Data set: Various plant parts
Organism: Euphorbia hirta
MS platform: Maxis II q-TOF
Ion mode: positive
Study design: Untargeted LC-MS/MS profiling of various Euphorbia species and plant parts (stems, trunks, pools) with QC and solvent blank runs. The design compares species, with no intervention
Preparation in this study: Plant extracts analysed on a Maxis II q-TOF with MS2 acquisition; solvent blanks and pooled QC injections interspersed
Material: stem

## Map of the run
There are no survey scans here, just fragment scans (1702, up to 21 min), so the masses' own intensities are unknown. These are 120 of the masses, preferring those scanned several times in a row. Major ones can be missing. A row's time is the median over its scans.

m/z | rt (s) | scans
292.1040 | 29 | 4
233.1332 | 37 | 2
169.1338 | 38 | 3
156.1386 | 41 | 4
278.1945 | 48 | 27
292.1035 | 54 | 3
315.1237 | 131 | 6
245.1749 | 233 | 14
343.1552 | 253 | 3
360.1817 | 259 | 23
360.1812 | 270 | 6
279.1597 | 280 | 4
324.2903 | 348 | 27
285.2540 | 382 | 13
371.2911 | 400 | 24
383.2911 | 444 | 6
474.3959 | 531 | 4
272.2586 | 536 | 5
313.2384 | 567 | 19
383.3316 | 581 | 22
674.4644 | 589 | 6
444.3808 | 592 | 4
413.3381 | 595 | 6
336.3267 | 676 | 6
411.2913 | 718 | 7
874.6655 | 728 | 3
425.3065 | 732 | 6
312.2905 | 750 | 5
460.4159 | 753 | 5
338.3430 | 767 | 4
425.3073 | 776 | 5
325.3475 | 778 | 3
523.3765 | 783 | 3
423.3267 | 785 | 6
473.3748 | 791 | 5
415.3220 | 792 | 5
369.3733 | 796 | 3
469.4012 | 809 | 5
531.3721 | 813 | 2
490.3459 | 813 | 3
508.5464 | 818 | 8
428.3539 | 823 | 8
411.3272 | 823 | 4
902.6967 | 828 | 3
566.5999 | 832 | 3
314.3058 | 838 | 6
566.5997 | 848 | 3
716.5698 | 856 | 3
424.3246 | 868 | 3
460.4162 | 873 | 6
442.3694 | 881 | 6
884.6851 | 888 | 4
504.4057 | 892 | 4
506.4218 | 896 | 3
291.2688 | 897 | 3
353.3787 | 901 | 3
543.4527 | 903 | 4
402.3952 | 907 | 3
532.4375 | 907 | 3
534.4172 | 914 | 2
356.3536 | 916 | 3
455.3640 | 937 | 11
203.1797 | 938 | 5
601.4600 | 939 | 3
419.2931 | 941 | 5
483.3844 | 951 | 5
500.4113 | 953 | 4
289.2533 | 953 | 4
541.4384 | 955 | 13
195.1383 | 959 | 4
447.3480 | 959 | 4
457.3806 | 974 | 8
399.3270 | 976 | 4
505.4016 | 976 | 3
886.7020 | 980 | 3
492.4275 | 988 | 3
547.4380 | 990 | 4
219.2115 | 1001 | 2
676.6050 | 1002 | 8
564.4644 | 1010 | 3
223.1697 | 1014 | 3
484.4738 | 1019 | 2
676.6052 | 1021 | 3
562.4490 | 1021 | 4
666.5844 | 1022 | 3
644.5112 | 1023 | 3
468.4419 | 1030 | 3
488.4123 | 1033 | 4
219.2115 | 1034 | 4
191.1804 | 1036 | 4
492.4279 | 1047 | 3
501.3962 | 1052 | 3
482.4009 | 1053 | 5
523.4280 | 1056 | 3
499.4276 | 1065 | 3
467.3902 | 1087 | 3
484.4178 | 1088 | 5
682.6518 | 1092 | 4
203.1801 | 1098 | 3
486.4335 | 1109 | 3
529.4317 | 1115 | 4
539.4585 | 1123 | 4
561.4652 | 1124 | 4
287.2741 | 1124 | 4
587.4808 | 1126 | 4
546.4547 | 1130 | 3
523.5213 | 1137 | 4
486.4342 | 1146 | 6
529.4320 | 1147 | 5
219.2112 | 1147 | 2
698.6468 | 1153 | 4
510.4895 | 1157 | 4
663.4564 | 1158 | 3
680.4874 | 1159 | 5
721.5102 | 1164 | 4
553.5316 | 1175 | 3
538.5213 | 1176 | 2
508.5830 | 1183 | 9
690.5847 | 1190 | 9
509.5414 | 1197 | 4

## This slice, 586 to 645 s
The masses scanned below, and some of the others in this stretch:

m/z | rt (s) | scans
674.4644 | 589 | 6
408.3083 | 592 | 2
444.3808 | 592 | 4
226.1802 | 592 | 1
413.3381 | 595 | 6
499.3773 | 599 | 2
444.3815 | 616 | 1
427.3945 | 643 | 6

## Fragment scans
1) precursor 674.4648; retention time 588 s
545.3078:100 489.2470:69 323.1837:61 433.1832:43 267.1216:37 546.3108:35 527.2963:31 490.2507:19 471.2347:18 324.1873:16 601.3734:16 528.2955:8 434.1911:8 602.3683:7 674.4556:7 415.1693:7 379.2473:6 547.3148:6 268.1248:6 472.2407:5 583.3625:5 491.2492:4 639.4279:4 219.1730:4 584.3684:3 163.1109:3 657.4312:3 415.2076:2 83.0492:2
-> [M+NH4]+ of C39H60O8; a weak lead is CC(C)(C)c1cc(CCC(=O)OCC(CO)(CO)COC(=O)CCc2cc(C(C)(C)C)c(O)c(C(C)(C)C)c2)cc(C(C)(C)C)c1O or something close to it. (p = 0.52). Likely class: Benzene and substituted derivatives.
Ranked candidates for C39H60O8 [M+NH4]+: CC(C)(C)c1cc(CCC(=O)OCC(CO)(CO)COC(=O)CCc2cc(C(C)(C)C)c(O)c(C(C)(C)C)c2)cc(C(C)(C)C)c1O, p=0.43 | not listed, p=0.57
Annotated peaks: m/z 674.4556 C39H64NO8+ (precursor) | m/z 602.3683 C34H52NO8+ (loss of C5H12) | m/z 601.3734 C35H53O8+ (loss of C4H11N) | m/z 545.3078 C31H45O8+ (loss of C8H19N) | m/z 489.2470 C27H37O8+ (loss of C12H27N) | m/z 433.1832 C23H29O8+ | m/z 379.2473 C22H35O5+ | m/z 323.1837 C18H27O5+ | m/z 267.1216 C14H19O5+

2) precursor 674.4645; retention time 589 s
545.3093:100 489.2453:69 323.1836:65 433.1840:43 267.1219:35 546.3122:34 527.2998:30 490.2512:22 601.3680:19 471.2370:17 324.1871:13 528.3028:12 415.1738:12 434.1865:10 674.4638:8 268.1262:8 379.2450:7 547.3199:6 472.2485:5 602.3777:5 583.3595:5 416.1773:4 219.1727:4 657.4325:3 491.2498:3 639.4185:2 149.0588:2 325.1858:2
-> [M+NH4]+ of C39H60O8; a weak lead is CC(C)(C)c1cc(CCC(=O)OCC(CO)(CO)COC(=O)CCc2cc(C(C)(C)C)c(O)c(C(C)(C)C)c2)cc(C(C)(C)C)c1O or something close to it. (p = 0.52). Likely class: Benzene and substituted derivatives.
Ranked candidates for C39H60O8 [M+NH4]+: CC(C)(C)c1cc(CCC(=O)OCC(CO)(CO)COC(=O)CCc2cc(C(C)(C)C)c(O)c(C(C)(C)C)c2)cc(C(C)(C)C)c1O, p=0.43 | not listed, p=0.57
Annotated peaks: m/z 674.4638 C39H64NO8+ (precursor) | m/z 601.3680 C35H53O8+ (loss of C4H11N) | m/z 545.3093 C31H45O8+ (loss of C8H19N) | m/z 489.2453 C27H37O8+ (loss of C12H27N) | m/z 433.1840 C23H29O8+ | m/z 379.2450 C22H35O5+ | m/z 323.1836 C18H27O5+ | m/z 267.1219 C14H19O5+

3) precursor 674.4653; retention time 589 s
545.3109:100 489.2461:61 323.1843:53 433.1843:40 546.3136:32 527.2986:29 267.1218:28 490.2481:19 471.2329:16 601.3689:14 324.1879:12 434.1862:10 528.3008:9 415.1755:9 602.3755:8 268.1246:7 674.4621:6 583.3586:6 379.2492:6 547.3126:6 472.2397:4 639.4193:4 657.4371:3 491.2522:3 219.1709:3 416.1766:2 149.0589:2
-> [M+NH4]+ of C39H60O8; a weak lead is CC(C)(C)c1cc(CCC(=O)OCC(CO)(CO)COC(=O)CCc2cc(C(C)(C)C)c(O)c(C(C)(C)C)c2)cc(C(C)(C)C)c1O or something close to it. (p = 0.52). Likely class: Benzene and substituted derivatives.
Ranked candidates for C39H60O8 [M+NH4]+: CC(C)(C)c1cc(CCC(=O)OCC(CO)(CO)COC(=O)CCc2cc(C(C)(C)C)c(O)c(C(C)(C)C)c2)cc(C(C)(C)C)c1O, p=0.43 | not listed, p=0.57
Annotated peaks: m/z 674.4621 C39H64NO8+ (precursor) | m/z 601.3689 C35H53O8+ (loss of C4H11N) | m/z 545.3109 C31H45O8+ (loss of C8H19N) | m/z 489.2461 C27H37O8+ (loss of C12H27N) | m/z 433.1843 C23H29O8+ | m/z 323.1843 C18H27O5+ | m/z 267.1218 C14H19O5+

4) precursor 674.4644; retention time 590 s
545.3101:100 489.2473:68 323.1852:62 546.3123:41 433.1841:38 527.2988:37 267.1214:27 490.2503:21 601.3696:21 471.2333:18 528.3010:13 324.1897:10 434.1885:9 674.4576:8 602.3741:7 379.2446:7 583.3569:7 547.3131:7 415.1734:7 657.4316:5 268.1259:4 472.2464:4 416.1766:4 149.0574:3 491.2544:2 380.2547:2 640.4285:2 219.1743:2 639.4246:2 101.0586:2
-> [M+NH4]+ of C39H60O8; a weak lead is CC(C)(C)c1cc(CCC(=O)OCC(CO)(CO)COC(=O)CCc2cc(C(C)(C)C)c(O)c(C(C)(C)C)c2)cc(C(C)(C)C)c1O or something close to it. (p = 0.52). Likely class: Benzene and substituted derivatives.
Ranked candidates for C39H60O8 [M+NH4]+: CC(C)(C)c1cc(CCC(=O)OCC(CO)(CO)COC(=O)CCc2cc(C(C)(C)C)c(O)c(C(C)(C)C)c2)cc(C(C)(C)C)c1O, p=0.43 | not listed, p=0.57
Annotated peaks: m/z 674.4576 C39H64NO8+ (precursor) | m/z 657.4316 C39H61O8+ (loss of NH3) | m/z 601.3696 C35H53O8+ (loss of C4H11N) | m/z 545.3101 C31H45O8+ (loss of C8H19N) | m/z 489.2473 C27H37O8+ (loss of C12H27N) | m/z 433.1841 C23H29O8+ | m/z 379.2446 C22H35O5+ | m/z 323.1852 C18H27O5+ | m/z 267.1214 C14H19O5+

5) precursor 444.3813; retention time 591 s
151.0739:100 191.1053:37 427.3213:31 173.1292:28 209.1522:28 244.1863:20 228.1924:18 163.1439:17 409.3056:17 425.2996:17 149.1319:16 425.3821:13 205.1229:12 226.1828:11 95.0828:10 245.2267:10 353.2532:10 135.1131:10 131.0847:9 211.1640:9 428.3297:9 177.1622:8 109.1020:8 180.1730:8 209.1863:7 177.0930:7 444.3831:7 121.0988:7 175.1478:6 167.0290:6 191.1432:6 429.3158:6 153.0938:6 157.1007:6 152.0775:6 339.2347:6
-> Tentative composition C29H50NO2+. A better scan would help confirm this. (p = 0.66).
Annotated peaks: m/z 444.3831 C29H50NO2+ (precursor) | m/z 245.2267 C18H29+ (loss of C11H21NO2) | m/z 209.1522 C13H21O2+ | m/z 205.1229 C13H17O2+ | m/z 191.1432 C13H19O+ | m/z 191.1053 C12H15O2+ | m/z 180.1730 C12H22N+ | m/z 177.1622 C13H21+ | m/z 175.1478 C13H19+ | m/z 157.1007 C12H13+ | m/z 151.0739 C9H11O2+ | m/z 131.0847 C10H11+ | m/z 109.1020 C8H13+

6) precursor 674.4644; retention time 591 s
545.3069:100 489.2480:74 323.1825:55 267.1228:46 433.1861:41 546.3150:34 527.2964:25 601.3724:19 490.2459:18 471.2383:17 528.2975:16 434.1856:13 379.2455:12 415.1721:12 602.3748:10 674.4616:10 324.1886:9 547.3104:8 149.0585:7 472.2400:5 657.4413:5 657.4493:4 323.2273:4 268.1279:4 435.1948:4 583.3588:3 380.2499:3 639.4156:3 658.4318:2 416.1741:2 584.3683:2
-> [M+NH4]+ of C39H60O8; a weak lead is CC(C)(C)c1cc(CCC(=O)OCC(CO)(CO)COC(=O)CCc2cc(C(C)(C)C)c(O)c(C(C)(C)C)c2)cc(C(C)(C)C)c1O or something close to it. (p = 0.52). Likely class: Benzene and substituted derivatives.
Ranked candidates for C39H60O8 [M+NH4]+: CC(C)(C)c1cc(CCC(=O)OCC(CO)(CO)COC(=O)CCc2cc(C(C)(C)C)c(O)c(C(C)(C)C)c2)cc(C(C)(C)C)c1O, p=0.43 | not listed, p=0.57
Annotated peaks: m/z 674.4616 C39H64NO8+ (precursor) | m/z 601.3724 C35H53O8+ (loss of C4H11N) | m/z 546.3150 C31H46O8+• | m/z 545.3069 C31H45O8+ (loss of C8H19N) | m/z 489.2480 C27H37O8+ (loss of C12H27N) | m/z 433.1861 C23H29O8+ | m/z 379.2455 C22H35O5+ | m/z 323.1825 C18H27O5+ | m/z 267.1228 C14H19O5+ | m/z 149.0585 C9H9O2+

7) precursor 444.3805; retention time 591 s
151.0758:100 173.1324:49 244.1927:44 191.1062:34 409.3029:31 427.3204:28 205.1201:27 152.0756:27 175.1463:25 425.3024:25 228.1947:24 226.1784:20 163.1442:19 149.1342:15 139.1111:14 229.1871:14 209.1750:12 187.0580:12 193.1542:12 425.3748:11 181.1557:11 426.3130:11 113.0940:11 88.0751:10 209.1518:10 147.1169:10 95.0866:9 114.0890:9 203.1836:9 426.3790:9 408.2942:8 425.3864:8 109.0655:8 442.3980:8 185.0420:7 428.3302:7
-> Small ions: 173.1324 C13H17+, 147.1169 C11H15+, 109.0655 C7H9O+, 88.0751 C4H10NO+. Ranked ion formulas (unconfirmed): C24H50N3O4+ 0.13.

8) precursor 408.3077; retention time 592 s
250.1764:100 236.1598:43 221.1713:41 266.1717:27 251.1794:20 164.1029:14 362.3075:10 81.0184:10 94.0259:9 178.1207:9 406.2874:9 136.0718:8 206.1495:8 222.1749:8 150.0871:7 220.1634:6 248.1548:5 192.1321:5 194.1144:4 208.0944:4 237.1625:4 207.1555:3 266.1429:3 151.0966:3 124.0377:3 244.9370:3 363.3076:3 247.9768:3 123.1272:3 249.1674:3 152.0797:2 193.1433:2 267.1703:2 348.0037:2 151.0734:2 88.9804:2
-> Tentative composition C22H43NNaO4+. This ion alone may not settle the call. (p = 0.69).
Annotated peaks: m/z 266.1717 C13H25NNaO3+ (loss of C9H18O) | m/z 250.1764 C13H25NNaO2+ (loss of C9H18O2) | m/z 236.1598 C12H23NNaO2+ (loss of C10H20O2) | m/z 208.0944 C9H15NNaO3+ | m/z 206.1495 C11H21NNaO+ | m/z 194.1144 C9H17NNaO2+ | m/z 178.1207 C9H17NNaO+ | m/z 164.1029 C8H15NNaO+ | m/z 136.0718 C6H11NNaO+ | m/z 94.0259 C3H5NNaO+

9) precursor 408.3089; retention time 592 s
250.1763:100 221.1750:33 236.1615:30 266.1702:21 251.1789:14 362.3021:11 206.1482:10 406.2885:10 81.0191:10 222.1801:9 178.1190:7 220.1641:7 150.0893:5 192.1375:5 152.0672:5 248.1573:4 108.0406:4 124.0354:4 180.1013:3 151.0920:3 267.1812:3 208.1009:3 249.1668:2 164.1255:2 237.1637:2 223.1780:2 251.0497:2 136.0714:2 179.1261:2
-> Tentative composition C22H43NNaO4+. This ion alone may not settle the call. (p = 0.77).
Annotated peaks: m/z 362.3021 C21H41NNaO2+ (loss of CH2O2) | m/z 266.1702 C13H25NNaO3+ (loss of C9H18O) | m/z 250.1763 C13H25NNaO2+ (loss of C9H18O2) | m/z 236.1615 C12H23NNaO2+ (loss of C10H20O2) | m/z 221.1750 C11H25O4+ (loss of C11H18NNa) | m/z 192.1375 C12H18NO+ | m/z 178.1190 C9H17NNaO+ | m/z 152.0672 C6H11NNaO2+ | m/z 150.0893 C7H13NNaO+ | m/z 108.0406 C4H7NNaO+

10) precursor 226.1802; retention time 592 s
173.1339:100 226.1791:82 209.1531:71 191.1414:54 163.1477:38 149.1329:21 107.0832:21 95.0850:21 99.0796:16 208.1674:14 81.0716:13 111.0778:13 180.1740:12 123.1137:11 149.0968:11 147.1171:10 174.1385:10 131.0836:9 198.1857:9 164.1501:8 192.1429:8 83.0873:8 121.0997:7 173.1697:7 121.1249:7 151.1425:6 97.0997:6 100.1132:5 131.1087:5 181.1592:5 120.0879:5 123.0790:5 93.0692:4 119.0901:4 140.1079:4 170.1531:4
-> Composition C13H24NO2+; not identified further. (p = 1.00).
Annotated peaks: m/z 226.1791 C13H24NO2+ (precursor) | m/z 209.1531 C13H21O2+ (loss of NH3) | m/z 208.1674 C13H22NO+ (loss of H2O) | m/z 198.1857 C12H24NO+ (loss of CO) | m/z 191.1414 C13H19O+ (loss of H2O + NH3) | m/z 181.1592 C12H21O+ (loss of CH3NO) | m/z 180.1740 C12H22N+ (loss of CH2O2) | m/z 170.1531 C10H20NO+ (loss of C3H4O) | m/z 163.1477 C12H19+ (loss of CH5NO2) | m/z 149.0968 C10H13O+ | m/z 147.1171 C11H15+ | m/z 123.0790 C8H11O+ (loss of C5H13NO) | m/z 121.0997 C9H13+ (loss of C4H11NO2) | m/z 99.0796 C6H11O+ (loss of C7H13NO) | m/z 97.0997 C7H13+ (loss of C6H11NO2) | m/z 95.0850 C7H11+ (loss of C6H13NO2) | m/z 93.0692 C7H9+ (loss of C6H15NO2)

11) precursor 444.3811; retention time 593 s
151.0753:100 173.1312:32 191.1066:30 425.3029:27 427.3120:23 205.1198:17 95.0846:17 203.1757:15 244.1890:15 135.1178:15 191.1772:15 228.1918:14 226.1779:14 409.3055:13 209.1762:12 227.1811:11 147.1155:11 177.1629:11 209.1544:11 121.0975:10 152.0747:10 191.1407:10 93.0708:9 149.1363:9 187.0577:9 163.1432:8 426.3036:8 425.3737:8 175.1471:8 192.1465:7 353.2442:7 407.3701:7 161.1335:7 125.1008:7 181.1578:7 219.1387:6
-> Tentative composition C29H50NO2+. A better scan would help confirm this. (p = 0.51).
Annotated peaks: m/z 226.1779 C13H24NO2+ | m/z 219.1387 C14H19O2+ | m/z 209.1544 C13H21O2+ | m/z 191.1066 C12H15O2+ | m/z 181.1578 C12H21O+ | m/z 177.1629 C13H21+ | m/z 175.1471 C13H19+ | m/z 173.1312 C13H17+ | m/z 151.0753 C9H11O2+ | m/z 147.1155 C11H15+ | m/z 95.0846 C7H11+ | m/z 93.0708 C7H9+

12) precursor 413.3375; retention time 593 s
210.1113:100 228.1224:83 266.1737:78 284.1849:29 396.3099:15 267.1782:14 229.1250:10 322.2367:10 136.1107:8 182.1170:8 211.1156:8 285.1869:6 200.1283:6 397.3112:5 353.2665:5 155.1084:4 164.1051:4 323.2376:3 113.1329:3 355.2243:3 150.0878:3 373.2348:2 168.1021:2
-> Likely formula C23H41NO4 ([M+NH4]+, ion C23H45N2O4+). (p = 0.81).
Annotated peaks: m/z 396.3099 C23H42NO4+ (loss of NH3) | m/z 353.2665 C21H37O4+ (loss of C2H8N2) | m/z 284.1849 C15H26NO4+ (loss of C8H19N) | m/z 228.1224 C11H18NO4+ (loss of C12H27N) | m/z 210.1113 C11H16NO3+ | m/z 200.1283 C10H18NO3+ | m/z 182.1170 C10H16NO2+ | m/z 136.1107 C9H14N+

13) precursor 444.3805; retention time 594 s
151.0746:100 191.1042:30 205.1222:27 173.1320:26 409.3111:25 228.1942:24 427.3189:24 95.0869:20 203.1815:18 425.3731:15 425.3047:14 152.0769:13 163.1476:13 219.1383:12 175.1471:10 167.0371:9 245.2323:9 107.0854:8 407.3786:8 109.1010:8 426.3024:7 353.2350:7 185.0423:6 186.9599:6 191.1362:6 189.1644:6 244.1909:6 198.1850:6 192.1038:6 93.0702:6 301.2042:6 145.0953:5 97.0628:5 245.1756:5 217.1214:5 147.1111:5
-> Small ions: 173.1320 C13H17+, 163.1476 C12H19+, 109.1010 C8H13+, 107.0854 C8H11+, 93.0702 C7H9+.

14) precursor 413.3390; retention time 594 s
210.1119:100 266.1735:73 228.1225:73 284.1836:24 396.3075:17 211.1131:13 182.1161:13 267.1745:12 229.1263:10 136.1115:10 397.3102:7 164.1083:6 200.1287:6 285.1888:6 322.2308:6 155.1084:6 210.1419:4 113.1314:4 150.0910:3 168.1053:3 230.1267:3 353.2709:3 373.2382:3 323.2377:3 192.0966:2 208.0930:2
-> Likely formula C23H41NO4 ([M+NH4]+, ion C23H45N2O4+). (p = 0.81).
Annotated peaks: m/z 396.3075 C23H42NO4+ (loss of NH3) | m/z 284.1836 C15H26NO4+ (loss of C8H19N) | m/z 228.1225 C11H18NO4+ (loss of C12H27N) | m/z 210.1119 C11H16NO3+ | m/z 200.1287 C10H18NO3+ | m/z 182.1161 C10H16NO2+ | m/z 136.1115 C9H14N+ | m/z 113.1314 C8H17+

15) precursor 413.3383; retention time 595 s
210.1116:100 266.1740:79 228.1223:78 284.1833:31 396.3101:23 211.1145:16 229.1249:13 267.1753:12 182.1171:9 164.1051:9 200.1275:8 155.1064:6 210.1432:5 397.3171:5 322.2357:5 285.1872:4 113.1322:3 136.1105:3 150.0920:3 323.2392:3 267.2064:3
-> Likely formula C23H41NO4 ([M+NH4]+, ion C23H45N2O4+). (p = 0.81).
Annotated peaks: m/z 396.3101 C23H42NO4+ (loss of NH3) | m/z 284.1833 C15H26NO4+ (loss of C8H19N) | m/z 228.1223 C11H18NO4+ (loss of C12H27N) | m/z 210.1116 C11H16NO3+ | m/z 200.1275 C10H18NO3+ | m/z 182.1171 C10H16NO2+ | m/z 155.1064 C9H15O2+

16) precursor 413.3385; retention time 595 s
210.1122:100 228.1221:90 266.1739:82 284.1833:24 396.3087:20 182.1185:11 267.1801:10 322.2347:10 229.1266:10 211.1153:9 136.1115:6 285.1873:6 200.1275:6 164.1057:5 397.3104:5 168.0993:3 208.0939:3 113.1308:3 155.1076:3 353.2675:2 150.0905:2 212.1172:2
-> Likely formula C23H41NO4 ([M+NH4]+, ion C23H45N2O4+). (p = 0.81).
Annotated peaks: m/z 396.3087 C23H42NO4+ (loss of NH3) | m/z 284.1833 C15H26NO4+ (loss of C8H19N) | m/z 228.1221 C11H18NO4+ (loss of C12H27N) | m/z 210.1122 C11H16NO3+ | m/z 200.1275 C10H18NO3+ | m/z 164.1057 C10H14NO+ | m/z 136.1115 C9H14N+

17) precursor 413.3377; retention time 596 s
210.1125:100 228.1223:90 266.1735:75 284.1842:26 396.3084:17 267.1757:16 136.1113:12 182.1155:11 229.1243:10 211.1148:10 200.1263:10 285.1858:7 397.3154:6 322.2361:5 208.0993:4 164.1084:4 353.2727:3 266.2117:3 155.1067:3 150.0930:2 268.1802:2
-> Likely formula C23H41NO4 ([M+NH4]+, ion C23H45N2O4+). (p = 0.81).
Annotated peaks: m/z 396.3084 C23H42NO4+ (loss of NH3) | m/z 284.1842 C15H26NO4+ (loss of C8H19N) | m/z 228.1223 C11H18NO4+ (loss of C12H27N) | m/z 210.1125 C11H16NO3+ | m/z 200.1263 C10H18NO3+ | m/z 136.1113 C9H14N+

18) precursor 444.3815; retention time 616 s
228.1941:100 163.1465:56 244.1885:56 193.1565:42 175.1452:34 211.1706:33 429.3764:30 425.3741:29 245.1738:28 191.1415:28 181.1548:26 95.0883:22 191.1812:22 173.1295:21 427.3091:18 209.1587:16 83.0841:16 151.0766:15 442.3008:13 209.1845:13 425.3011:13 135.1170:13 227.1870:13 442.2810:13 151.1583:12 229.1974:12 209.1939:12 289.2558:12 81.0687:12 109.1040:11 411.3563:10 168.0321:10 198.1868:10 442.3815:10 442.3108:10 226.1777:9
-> Small ions: 135.1170 C10H15+, 83.0841 C6H11+.

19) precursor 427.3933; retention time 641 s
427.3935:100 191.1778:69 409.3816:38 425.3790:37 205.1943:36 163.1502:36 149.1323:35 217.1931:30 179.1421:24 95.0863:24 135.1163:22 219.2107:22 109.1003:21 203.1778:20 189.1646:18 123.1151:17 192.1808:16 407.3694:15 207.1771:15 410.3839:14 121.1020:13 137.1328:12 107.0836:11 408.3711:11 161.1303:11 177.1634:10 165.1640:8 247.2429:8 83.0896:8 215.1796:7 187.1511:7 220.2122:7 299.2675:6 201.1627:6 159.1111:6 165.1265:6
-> Likely formula C30H50O ([M+H]+, ion C30H51O+). (p = 0.86). Likely class: Prenol lipids.
Annotated peaks: m/z 427.3935 C30H51O+ (precursor) | m/z 409.3816 C30H49+ (loss of H2O) | m/z 408.3711 C30H48+• | m/z 247.2429 C18H31+ (loss of C12H20O) | m/z 219.2107 C16H27+ | m/z 217.1931 C16H25+ | m/z 215.1796 C16H23+ | m/z 205.1943 C15H25+ | m/z 203.1778 C15H23+ | m/z 201.1627 C15H21+ | m/z 191.1778 C14H23+ | m/z 189.1646 C14H21+ | m/z 179.1421 C12H19O+ | m/z 177.1634 C13H21+ | m/z 165.1640 C12H21+ | m/z 165.1265 C11H17O+ | m/z 137.1328 C10H17+ | m/z 135.1163 C10H15+ | m/z 121.1020 C9H13+ | m/z 109.1003 C8H13+ | m/z 95.0863 C7H11+

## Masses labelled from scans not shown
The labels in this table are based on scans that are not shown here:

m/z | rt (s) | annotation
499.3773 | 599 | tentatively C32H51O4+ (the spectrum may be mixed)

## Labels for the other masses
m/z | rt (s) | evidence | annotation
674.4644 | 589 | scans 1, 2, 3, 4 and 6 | tentatively CC(C)(C)c1cc(CCC(=O)OCC(CO)(CO)COC(=O)CCc2cc(C(C)(C)C)c(O)c(C(C)(C)C)c2)cc(C(C)(C)C)c1O or an isomer, C39H60O8 [M+NH4]+, usually a lab contaminant
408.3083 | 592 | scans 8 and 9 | tentatively C22H43NNaO4+
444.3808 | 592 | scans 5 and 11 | tentatively C29H50NO2+
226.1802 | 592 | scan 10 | C13H24NO2+
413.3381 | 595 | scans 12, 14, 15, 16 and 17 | probably C23H41NO4 [M+NH4]+
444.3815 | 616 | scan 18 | not assigned
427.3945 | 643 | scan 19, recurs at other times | probably C30H50O [M+H]+ (perhaps background, or a peak's tail)